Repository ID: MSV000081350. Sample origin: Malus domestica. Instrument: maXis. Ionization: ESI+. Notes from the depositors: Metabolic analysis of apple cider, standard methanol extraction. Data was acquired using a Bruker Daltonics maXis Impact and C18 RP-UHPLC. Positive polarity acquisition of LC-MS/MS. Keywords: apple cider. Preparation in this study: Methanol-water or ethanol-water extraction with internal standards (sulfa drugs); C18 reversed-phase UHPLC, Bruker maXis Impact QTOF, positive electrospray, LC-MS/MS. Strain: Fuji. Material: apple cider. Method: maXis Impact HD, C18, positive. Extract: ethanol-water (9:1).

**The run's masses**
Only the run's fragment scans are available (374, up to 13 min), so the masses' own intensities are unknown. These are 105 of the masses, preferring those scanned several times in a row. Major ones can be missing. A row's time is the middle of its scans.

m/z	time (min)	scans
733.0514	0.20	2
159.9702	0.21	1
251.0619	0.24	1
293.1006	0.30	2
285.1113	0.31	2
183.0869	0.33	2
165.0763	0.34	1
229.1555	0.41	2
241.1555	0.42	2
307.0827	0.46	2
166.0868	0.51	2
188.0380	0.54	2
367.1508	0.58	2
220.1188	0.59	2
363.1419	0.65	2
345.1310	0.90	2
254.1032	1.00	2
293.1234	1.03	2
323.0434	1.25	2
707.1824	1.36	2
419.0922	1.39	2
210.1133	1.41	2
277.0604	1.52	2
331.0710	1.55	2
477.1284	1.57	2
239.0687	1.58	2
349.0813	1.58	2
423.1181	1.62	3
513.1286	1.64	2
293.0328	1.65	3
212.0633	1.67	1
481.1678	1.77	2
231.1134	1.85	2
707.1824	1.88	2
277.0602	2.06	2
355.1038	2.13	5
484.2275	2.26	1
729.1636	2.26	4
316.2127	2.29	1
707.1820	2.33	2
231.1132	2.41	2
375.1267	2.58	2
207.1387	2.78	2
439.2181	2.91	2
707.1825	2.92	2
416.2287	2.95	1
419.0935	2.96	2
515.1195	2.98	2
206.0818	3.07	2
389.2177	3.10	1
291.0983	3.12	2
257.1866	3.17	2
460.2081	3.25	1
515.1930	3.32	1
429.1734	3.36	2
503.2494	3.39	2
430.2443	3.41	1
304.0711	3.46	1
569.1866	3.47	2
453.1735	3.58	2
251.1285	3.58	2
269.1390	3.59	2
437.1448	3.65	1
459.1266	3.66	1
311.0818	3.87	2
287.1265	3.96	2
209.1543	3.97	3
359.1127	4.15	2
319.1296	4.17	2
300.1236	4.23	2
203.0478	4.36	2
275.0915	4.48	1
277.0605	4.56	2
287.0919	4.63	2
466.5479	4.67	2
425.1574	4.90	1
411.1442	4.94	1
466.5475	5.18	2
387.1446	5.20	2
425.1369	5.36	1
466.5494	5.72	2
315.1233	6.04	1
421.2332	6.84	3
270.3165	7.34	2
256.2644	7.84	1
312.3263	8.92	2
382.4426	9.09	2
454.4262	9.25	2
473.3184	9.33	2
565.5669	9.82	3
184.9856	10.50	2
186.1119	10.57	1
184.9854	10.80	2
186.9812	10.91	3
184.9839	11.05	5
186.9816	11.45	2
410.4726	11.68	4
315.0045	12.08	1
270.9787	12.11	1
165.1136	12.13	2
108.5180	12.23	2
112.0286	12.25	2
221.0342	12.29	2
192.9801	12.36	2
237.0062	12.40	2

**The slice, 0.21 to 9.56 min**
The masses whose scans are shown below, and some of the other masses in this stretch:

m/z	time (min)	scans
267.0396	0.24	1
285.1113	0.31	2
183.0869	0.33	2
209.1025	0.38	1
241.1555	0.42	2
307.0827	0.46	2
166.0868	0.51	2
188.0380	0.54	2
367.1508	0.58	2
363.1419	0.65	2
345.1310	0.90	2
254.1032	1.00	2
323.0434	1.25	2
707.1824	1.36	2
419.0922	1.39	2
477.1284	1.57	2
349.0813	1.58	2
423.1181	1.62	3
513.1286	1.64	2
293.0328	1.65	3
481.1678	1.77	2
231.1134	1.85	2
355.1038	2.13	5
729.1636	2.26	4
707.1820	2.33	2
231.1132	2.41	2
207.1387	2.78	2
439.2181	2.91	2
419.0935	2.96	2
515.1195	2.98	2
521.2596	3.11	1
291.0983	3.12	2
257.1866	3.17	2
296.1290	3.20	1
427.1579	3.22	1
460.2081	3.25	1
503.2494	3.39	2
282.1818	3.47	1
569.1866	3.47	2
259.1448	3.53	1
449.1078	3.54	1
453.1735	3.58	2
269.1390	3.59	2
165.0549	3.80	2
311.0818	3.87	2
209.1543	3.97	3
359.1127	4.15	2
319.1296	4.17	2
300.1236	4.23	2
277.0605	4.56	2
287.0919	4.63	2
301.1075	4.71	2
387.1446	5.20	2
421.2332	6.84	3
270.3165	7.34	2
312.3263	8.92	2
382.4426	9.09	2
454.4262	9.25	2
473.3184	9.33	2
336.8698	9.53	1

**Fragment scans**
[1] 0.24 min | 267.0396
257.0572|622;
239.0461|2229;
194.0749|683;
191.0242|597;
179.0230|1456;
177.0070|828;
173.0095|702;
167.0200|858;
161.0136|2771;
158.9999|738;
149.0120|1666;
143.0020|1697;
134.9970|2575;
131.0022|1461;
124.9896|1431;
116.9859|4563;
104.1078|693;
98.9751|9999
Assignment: Neutral losses: C5H8O4 to 134.9970.

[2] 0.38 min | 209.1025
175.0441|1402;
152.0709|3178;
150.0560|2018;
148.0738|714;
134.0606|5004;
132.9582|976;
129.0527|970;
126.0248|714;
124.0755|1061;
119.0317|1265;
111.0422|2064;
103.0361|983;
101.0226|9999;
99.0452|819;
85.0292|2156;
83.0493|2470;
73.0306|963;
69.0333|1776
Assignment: Tentative composition C8H17O6+.
Peak formulas, by exact mass: 69.0333 C4H5O+; 83.0493 C5H7O+; 85.0292 C4H5O2+; 99.0452 C5H7O2+; 101.0226 C4H5O3+

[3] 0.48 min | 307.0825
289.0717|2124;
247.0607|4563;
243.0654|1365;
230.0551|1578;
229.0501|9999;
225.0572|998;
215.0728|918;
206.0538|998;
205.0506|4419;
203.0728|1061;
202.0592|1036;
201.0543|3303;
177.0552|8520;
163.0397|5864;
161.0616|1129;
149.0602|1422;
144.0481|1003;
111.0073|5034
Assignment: Likely formula C15H14O7 ([M+H]+, ion C15H15O7+).
Peak formulas, by exact mass: 111.0073 C5H3O3+ (C10H12O4 lost); 149.0602 C9H9O2+ (C6H6O5 lost); 163.0397 C9H7O3+ (C6H8O4 lost); 177.0552 C10H9O3+ (C5H6O4 lost); 201.0543 C12H9O3+ (C3H6O4 lost); 205.0506 C11H9O4+ (C4H6O3 lost); 229.0501 C13H9O4+ (C2H6O3 lost); 243.0654 C14H11O4+ (CH2O2 + H2O lost); 247.0607 C13H11O5+ (C2H4O2 lost); 289.0717 C15H13O6+ (H2O lost)

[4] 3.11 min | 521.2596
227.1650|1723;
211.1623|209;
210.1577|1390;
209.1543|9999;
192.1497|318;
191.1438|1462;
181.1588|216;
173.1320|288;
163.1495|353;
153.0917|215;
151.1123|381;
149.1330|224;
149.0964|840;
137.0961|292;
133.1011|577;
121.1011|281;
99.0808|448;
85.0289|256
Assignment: Ion formula C24H41O12+; adduct and structure open.
Peak formulas, by exact mass: 99.0808 C6H11O+; 133.1011 C10H13+; 149.0964 C10H13O+; 191.1438 C13H19O+; 209.1543 C13H21O2+; 227.1650 C13H23O3+

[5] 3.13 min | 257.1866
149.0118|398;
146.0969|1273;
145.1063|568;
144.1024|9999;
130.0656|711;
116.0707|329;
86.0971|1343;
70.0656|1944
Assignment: Likely formula C13H24N2O3 ([M+H]+, ion C13H25N2O3+). Class: Carboxylic acids and derivatives.
Peak formulas, by exact mass: 70.0656 C4H8N+ (C9H17NO3 lost); 86.0971 C5H12N+ (C8H13NO3 lost); 130.0656 C9H8N+; 144.1024 C7H14NO2+ (C6H11NO lost); 146.0969 C10H12N+
Candidates for C13H24N2O3 [M+H]+, with the chance of each: CCOC(=O)C1CCCN1C(=O)C(N)C(C)CC (8%); CCOC(=O)C1CCCN1C(=O)C(N)CC(C)C (in silico) (7%); other (85%)

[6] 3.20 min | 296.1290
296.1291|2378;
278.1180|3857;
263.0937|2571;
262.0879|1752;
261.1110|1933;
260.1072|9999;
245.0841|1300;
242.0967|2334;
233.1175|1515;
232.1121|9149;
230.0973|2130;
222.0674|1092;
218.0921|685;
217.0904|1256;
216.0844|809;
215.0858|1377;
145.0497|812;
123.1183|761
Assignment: Likely formula C18H17NO3 ([M+H]+, ion C18H18NO3+).
Peak formulas, by exact mass: 215.0858 C17H11+; 222.0674 C15H10O2+•; 230.0973 C17H12N+; 232.1121 C17H14N+ (CH2O2 + H2O lost); 242.0967 C18H12N+ (3 H2O lost); 245.0841 C17H11NO+•; 260.1072 C18H14NO+ (2 H2O lost); 262.0879 C17H12NO2+; 263.0937 C17H13NO2+•; 278.1180 C18H16NO2+ (H2O lost); 296.1291 C18H18NO3+ precursor

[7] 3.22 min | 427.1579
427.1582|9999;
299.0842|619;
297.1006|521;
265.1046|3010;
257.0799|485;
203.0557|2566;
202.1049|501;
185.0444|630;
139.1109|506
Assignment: Likely formula C18H28O10 ([M+Na]+, ion C18H28NaO10+).
Peak formulas, by exact mass: 185.0444 C8H9O5+; 203.0557 C8H11O6+; 265.1046 C12H18NaO5+ (C6H10O5 lost); 427.1582 C18H28NaO10+ precursor
Candidates for C18H28O10 [M+Na]+, with the chance of each: CC(=CC=CCC(C)C(CC(=O)O)OC1OC(CO)C(O)C(O)C1O)C(=O)O (9%); COc1cc(C(O)C(C)OC2OC(CO)C(O)C(O)C2O)cc(OC)c1OC (4%); other (87%)

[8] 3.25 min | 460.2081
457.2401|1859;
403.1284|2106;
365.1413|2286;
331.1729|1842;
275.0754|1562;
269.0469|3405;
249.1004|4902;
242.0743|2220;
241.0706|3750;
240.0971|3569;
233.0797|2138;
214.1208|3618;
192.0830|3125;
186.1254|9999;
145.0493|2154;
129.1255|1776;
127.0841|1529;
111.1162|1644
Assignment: Not annotated.

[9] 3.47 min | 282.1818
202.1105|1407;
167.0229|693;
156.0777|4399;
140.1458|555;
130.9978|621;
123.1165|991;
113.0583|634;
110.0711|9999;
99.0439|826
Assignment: Tentatively His-C8:0, CCCCCCCC(=O)NC(Cc1ncc[nH]1)C(=O)O (C14H23N3O3, [M+H]+). Class: Carboxylic acids and derivatives.
Peak formulas, by exact mass: 99.0439 C5H7O2+ (C9H17N3O lost); 110.0711 C5H8N3+ (C9H16O3 lost); 123.1165 C9H15+ (C5H9N3O3 lost); 156.0777 C6H10N3O2+ (C8H14O lost); 202.1105 C12H14N2O+•
Candidates for C14H23N3O3 [M+H]+, with the chance of each: His-C8:0, CCCCCCCC(=O)NC(Cc1ncc[nH]1)C(=O)O (57%); 3-(1H-imidazol-5-yl)-2-(octanoylamino)propanoic acid, CCCCCCCC(=O)NC(Cc1cnc[nH]1)C(=O)O (7%); other (36%)

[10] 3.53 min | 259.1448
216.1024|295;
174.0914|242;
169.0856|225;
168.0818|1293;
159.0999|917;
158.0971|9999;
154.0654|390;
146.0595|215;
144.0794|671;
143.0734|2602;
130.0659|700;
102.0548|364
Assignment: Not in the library, but it fragments like methyl (1R,3S)-1-methyl-2,3,4,9-tetrahydro-1H-pyrido[3,4-b]indole-3-carboxylate (COC(=O)C1Cc2c([nH]c3ccccc23)C(C)N1) offset by +14.0157 = +CH2. That gives C15H18N2O2 ([M+H]+). Probably one more CH2 (methylated form or homolog); the site is not known. Treat the relationship as a lead only.
Peak formulas, by exact mass: 102.0548 C4H8NO2+ (C11H11N lost); 130.0659 C9H8N+ (C6H11NO2 lost); 143.0734 C10H9N+•; 154.0654 C11H8N+ (C4H11NO2 lost); 158.0971 C11H12N+ (C4H7NO2 lost); 168.0818 C12H10N+ (C3H9NO2 lost); 174.0914 C11H12NO+ (C4H7NO lost); 216.1024 C13H14NO2+ (C2H5N lost)

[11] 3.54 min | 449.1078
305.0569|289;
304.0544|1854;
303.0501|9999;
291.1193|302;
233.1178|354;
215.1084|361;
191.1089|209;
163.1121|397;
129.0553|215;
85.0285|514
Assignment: [M+H]+ of quercitrin (C21H20O11); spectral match. CC1OC(Oc2c(-c3ccc(O)c(O)c3)oc3cc(O)cc(O)c3c2=O)C(O)C(O)C1O Regioisomers cannot be ruled out by MS2. Class: Phenylpropanoids and polyketides > Flavonoids.
Peak formulas, by exact mass: 85.0285 C4H5O2+; 129.0553 C6H9O3+; 303.0501 C15H11O7+ (C6H10O4 lost)

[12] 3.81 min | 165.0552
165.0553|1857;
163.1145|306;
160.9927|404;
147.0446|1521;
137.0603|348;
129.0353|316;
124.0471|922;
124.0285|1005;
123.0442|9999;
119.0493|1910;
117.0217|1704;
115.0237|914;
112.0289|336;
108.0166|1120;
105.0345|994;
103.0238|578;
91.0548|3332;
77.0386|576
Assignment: Ion formula C9H9O3+; adduct and structure open.
Peak formulas, by exact mass: 77.0386 C6H5+ (C3H4O3 lost); 91.0548 C7H7+ (C2H2O3 lost); 105.0345 C7H5O+ (C2H4O2 lost); 119.0493 C8H7O+ (CH2O2 lost); 123.0442 C7H7O2+ (C2H2O lost); 147.0446 C9H7O2+ (H2O lost); 165.0553 C9H9O3+ precursor

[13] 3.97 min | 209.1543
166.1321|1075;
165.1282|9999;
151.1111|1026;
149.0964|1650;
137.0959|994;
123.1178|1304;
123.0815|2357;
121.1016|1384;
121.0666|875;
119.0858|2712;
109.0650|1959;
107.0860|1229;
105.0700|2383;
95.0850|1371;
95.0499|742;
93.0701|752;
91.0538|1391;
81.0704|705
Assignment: Ion formula C13H21O2+; adduct and structure open.
Peak formulas, by exact mass: 81.0704 C6H9+ (C7H12O2 lost); 91.0538 C7H7+ (C6H14O2 lost); 93.0701 C7H9+ (C6H12O2 lost); 95.0499 C6H7O+ (C7H14O lost); 95.0850 C7H11+ (C6H10O2 lost); 105.0700 C8H9+ (C5H12O2 lost); 107.0860 C8H11+ (C5H10O2 lost); 109.0650 C7H9O+ (C6H12O lost); 119.0858 C9H11+ (C4H10O2 lost); 121.1016 C9H13+ (C4H8O2 lost); 123.0815 C8H11O+ (C5H10O lost); 123.1178 C9H15+ (C4H6O2 lost); 137.0959 C9H13O+ (C4H8O lost); 149.0964 C10H13O+ (C3H8O lost); 165.1282 C11H17O+ (C2H4O lost)

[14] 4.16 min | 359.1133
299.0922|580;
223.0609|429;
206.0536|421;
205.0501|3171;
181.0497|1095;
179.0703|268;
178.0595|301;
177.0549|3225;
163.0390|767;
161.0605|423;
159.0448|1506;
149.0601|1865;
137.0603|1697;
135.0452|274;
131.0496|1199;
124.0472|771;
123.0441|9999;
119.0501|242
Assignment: Ion formula C19H19O7+; adduct and structure open.
Peak formulas, by exact mass: 123.0441 C7H7O2+; 131.0496 C9H7O+; 137.0603 C8H9O2+; 149.0601 C9H9O2+; 159.0448 C10H7O2+; 161.0605 C10H9O2+ (C9H10O5 lost); 163.0390 C9H7O3+ (C10H12O4 lost); 177.0549 C10H9O3+ (C9H10O4 lost); 181.0497 C9H9O4+ (C10H10O3 lost); 205.0501 C11H9O4+ (C8H10O3 lost); 223.0609 C11H11O5+ (C8H8O2 lost); 299.0922 C17H15O5+ (C2H4O2 lost)

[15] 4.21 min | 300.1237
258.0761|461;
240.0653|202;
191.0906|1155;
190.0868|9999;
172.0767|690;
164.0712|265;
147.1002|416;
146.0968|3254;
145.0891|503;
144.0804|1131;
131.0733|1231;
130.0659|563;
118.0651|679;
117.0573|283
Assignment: Likely formula C17H17NO4 ([M+H]+, ion C17H18NO4+).
Peak formulas, by exact mass: 118.0651 C8H8N+ (C9H10O4 lost); 130.0659 C9H8N+ (C8H10O4 lost); 131.0733 C9H9N+•; 144.0804 C10H10N+ (C7H8O4 lost); 146.0968 C10H12N+ (C7H6O4 lost); 172.0767 C11H10NO+ (C6H8O3 lost); 190.0868 C11H12NO2+ (C6H6O2 lost); 258.0761 C14H12NO4+ (C3H6 lost)

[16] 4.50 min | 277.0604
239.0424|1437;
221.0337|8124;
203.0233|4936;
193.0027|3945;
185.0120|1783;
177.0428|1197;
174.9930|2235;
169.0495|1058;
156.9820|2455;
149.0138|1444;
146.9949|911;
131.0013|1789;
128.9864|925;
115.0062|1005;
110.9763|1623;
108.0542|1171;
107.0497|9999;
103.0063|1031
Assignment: Reads as metal adduct ion.

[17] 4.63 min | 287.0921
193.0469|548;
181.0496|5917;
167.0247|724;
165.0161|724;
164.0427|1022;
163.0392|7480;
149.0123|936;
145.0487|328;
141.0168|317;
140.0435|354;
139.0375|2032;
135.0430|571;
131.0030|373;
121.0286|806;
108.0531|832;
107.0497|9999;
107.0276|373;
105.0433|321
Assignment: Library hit: Sakuranetin; C16H14O5; [M+H]+; COc1cc(O)c2c(c1)OC(c1ccc(O)cc1)CC2=O. Class: Flavonoids.
Peak formulas, by exact mass: 107.0497 C7H7O+ (C9H8O4 lost); 121.0286 C7H5O2+ (C9H10O3 lost); 163.0392 C9H7O3+ (C7H8O2 lost); 181.0496 C9H9O4+ (C7H6O lost)

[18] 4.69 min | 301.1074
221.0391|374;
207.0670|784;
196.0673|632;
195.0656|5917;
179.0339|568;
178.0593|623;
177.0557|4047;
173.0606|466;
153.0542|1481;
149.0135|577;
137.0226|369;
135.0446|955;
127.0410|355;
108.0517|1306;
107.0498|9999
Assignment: Likely formula C17H16O5 ([M+H]+, ion C17H17O5+).
Peak formulas, by exact mass: 107.0498 C7H7O+ (C10H10O4 lost); 135.0446 C8H7O2+ (C9H10O3 lost); 153.0542 C8H9O3+ (C9H8O2 lost); 173.0606 C11H9O2+ (C6H8O3 lost); 177.0557 C10H9O3+ (C7H8O2 lost); 179.0339 C9H7O4+ (C8H10O lost); 195.0656 C10H11O4+ (C7H6O lost)

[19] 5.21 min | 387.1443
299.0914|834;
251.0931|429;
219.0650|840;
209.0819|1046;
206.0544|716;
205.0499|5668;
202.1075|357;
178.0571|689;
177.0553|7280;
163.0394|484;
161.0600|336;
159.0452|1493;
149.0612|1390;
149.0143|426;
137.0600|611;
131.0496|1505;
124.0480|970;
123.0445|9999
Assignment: Ion formula C21H23O7+; adduct and structure open.
Peak formulas, by exact mass: 123.0445 C7H7O2+; 131.0496 C9H7O+; 137.0600 C8H9O2+; 159.0452 C10H7O2+; 163.0394 C9H7O3+; 177.0553 C10H9O3+; 205.0499 C11H9O4+ (C10H14O3 lost); 209.0819 C11H13O4+ (C10H10O3 lost); 219.0650 C12H11O4+ (C9H12O3 lost); 251.0931 C13H15O5+ (C8H8O2 lost); 299.0914 C17H15O5+ (C4H8O2 lost)

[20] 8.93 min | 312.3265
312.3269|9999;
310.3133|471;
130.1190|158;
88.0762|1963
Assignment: Likely formula C20H41NO ([M+H]+, ion C20H42NO+).
Peak formulas, by exact mass: 88.0762 C4H10NO+; 312.3269 C20H42NO+ precursor

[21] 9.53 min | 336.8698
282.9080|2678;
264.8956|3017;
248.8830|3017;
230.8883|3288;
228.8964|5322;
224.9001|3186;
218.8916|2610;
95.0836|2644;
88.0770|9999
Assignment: Reads as inorganic or metal-containing ion.

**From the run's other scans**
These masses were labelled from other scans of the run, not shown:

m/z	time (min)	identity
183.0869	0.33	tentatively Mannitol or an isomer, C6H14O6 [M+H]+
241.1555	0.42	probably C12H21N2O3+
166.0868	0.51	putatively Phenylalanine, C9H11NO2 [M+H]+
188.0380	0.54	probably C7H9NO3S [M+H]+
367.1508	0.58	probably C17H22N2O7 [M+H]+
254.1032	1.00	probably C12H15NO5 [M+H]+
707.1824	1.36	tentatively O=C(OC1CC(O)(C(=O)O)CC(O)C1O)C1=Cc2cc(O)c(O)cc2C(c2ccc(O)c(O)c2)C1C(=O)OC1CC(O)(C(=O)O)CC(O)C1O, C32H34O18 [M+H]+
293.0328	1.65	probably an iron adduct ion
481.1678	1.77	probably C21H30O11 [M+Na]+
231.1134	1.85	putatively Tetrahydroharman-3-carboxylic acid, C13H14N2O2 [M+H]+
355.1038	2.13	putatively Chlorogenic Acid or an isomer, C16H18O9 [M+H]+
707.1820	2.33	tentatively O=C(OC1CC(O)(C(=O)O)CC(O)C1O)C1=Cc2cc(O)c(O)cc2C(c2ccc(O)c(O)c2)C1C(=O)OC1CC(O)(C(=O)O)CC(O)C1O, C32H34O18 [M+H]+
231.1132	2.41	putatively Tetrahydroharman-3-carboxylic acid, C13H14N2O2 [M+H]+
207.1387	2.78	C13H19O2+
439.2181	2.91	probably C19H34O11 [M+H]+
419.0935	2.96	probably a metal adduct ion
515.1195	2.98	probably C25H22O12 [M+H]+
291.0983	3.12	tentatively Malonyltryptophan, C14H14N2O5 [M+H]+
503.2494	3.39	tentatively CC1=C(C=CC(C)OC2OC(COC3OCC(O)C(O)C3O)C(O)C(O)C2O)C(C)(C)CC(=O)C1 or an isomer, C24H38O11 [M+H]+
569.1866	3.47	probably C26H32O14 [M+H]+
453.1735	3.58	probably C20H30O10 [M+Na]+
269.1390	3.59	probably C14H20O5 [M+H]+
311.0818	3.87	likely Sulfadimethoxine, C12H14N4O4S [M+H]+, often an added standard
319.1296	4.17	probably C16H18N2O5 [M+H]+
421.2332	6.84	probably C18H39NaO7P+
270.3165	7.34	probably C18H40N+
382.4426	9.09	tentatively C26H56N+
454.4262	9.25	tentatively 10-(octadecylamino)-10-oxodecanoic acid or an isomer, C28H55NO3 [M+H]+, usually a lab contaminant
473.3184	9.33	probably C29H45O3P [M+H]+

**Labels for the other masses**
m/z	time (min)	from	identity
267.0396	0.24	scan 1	unknown
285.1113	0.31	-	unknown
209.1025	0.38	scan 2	tentatively C8H17O6+
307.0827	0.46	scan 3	probably C15H14O7 [M+H]+
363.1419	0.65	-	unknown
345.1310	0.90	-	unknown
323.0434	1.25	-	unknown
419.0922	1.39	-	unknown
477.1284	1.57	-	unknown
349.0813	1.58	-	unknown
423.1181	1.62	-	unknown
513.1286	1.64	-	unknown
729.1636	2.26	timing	probably [M+Na]+ of the molecule that gives 707.1820 (C32H34O18)
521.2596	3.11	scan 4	C24H41O12+
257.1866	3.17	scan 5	probably C13H24N2O3 [M+H]+
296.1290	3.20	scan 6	probably C18H17NO3 [M+H]+
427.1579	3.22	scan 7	probably C18H28O10 [M+Na]+
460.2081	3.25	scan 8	unknown
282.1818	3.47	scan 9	tentatively His-C8:0, C14H23N3O3 [M+H]+
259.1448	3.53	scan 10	probably C15H18N2O2 [M+H]+
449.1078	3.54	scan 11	putatively quercitrin or an isomer, C21H20O11 [M+H]+
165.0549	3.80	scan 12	C9H9O3+
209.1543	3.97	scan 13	C13H21O2+
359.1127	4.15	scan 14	C19H19O7+
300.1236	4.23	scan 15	probably C17H17NO4 [M+H]+
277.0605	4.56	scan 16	probably a metal adduct ion
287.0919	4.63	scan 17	putatively Sakuranetin, C16H14O5 [M+H]+
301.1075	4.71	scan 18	probably C17H16O5 [M+H]+
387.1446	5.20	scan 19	C21H23O7+
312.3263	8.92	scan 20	probably C20H41NO [M+H]+
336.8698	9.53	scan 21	probably an inorganic or metal-containing ion

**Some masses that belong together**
- At 2.33 min, 2 masses probably come from one molecule, tentatively O=C(OC1CC(O)(C(=O)O)CC(O)C1O)C1=Cc2cc(O)c(O)cc2C(c2ccc(O)c(O)c2)C1C(=O)OC1CC(O)(C(=O)O)CC(O)C1O (C32H34O18): 707.1820 [M+H]+ and 729.1636 [M+Na]+.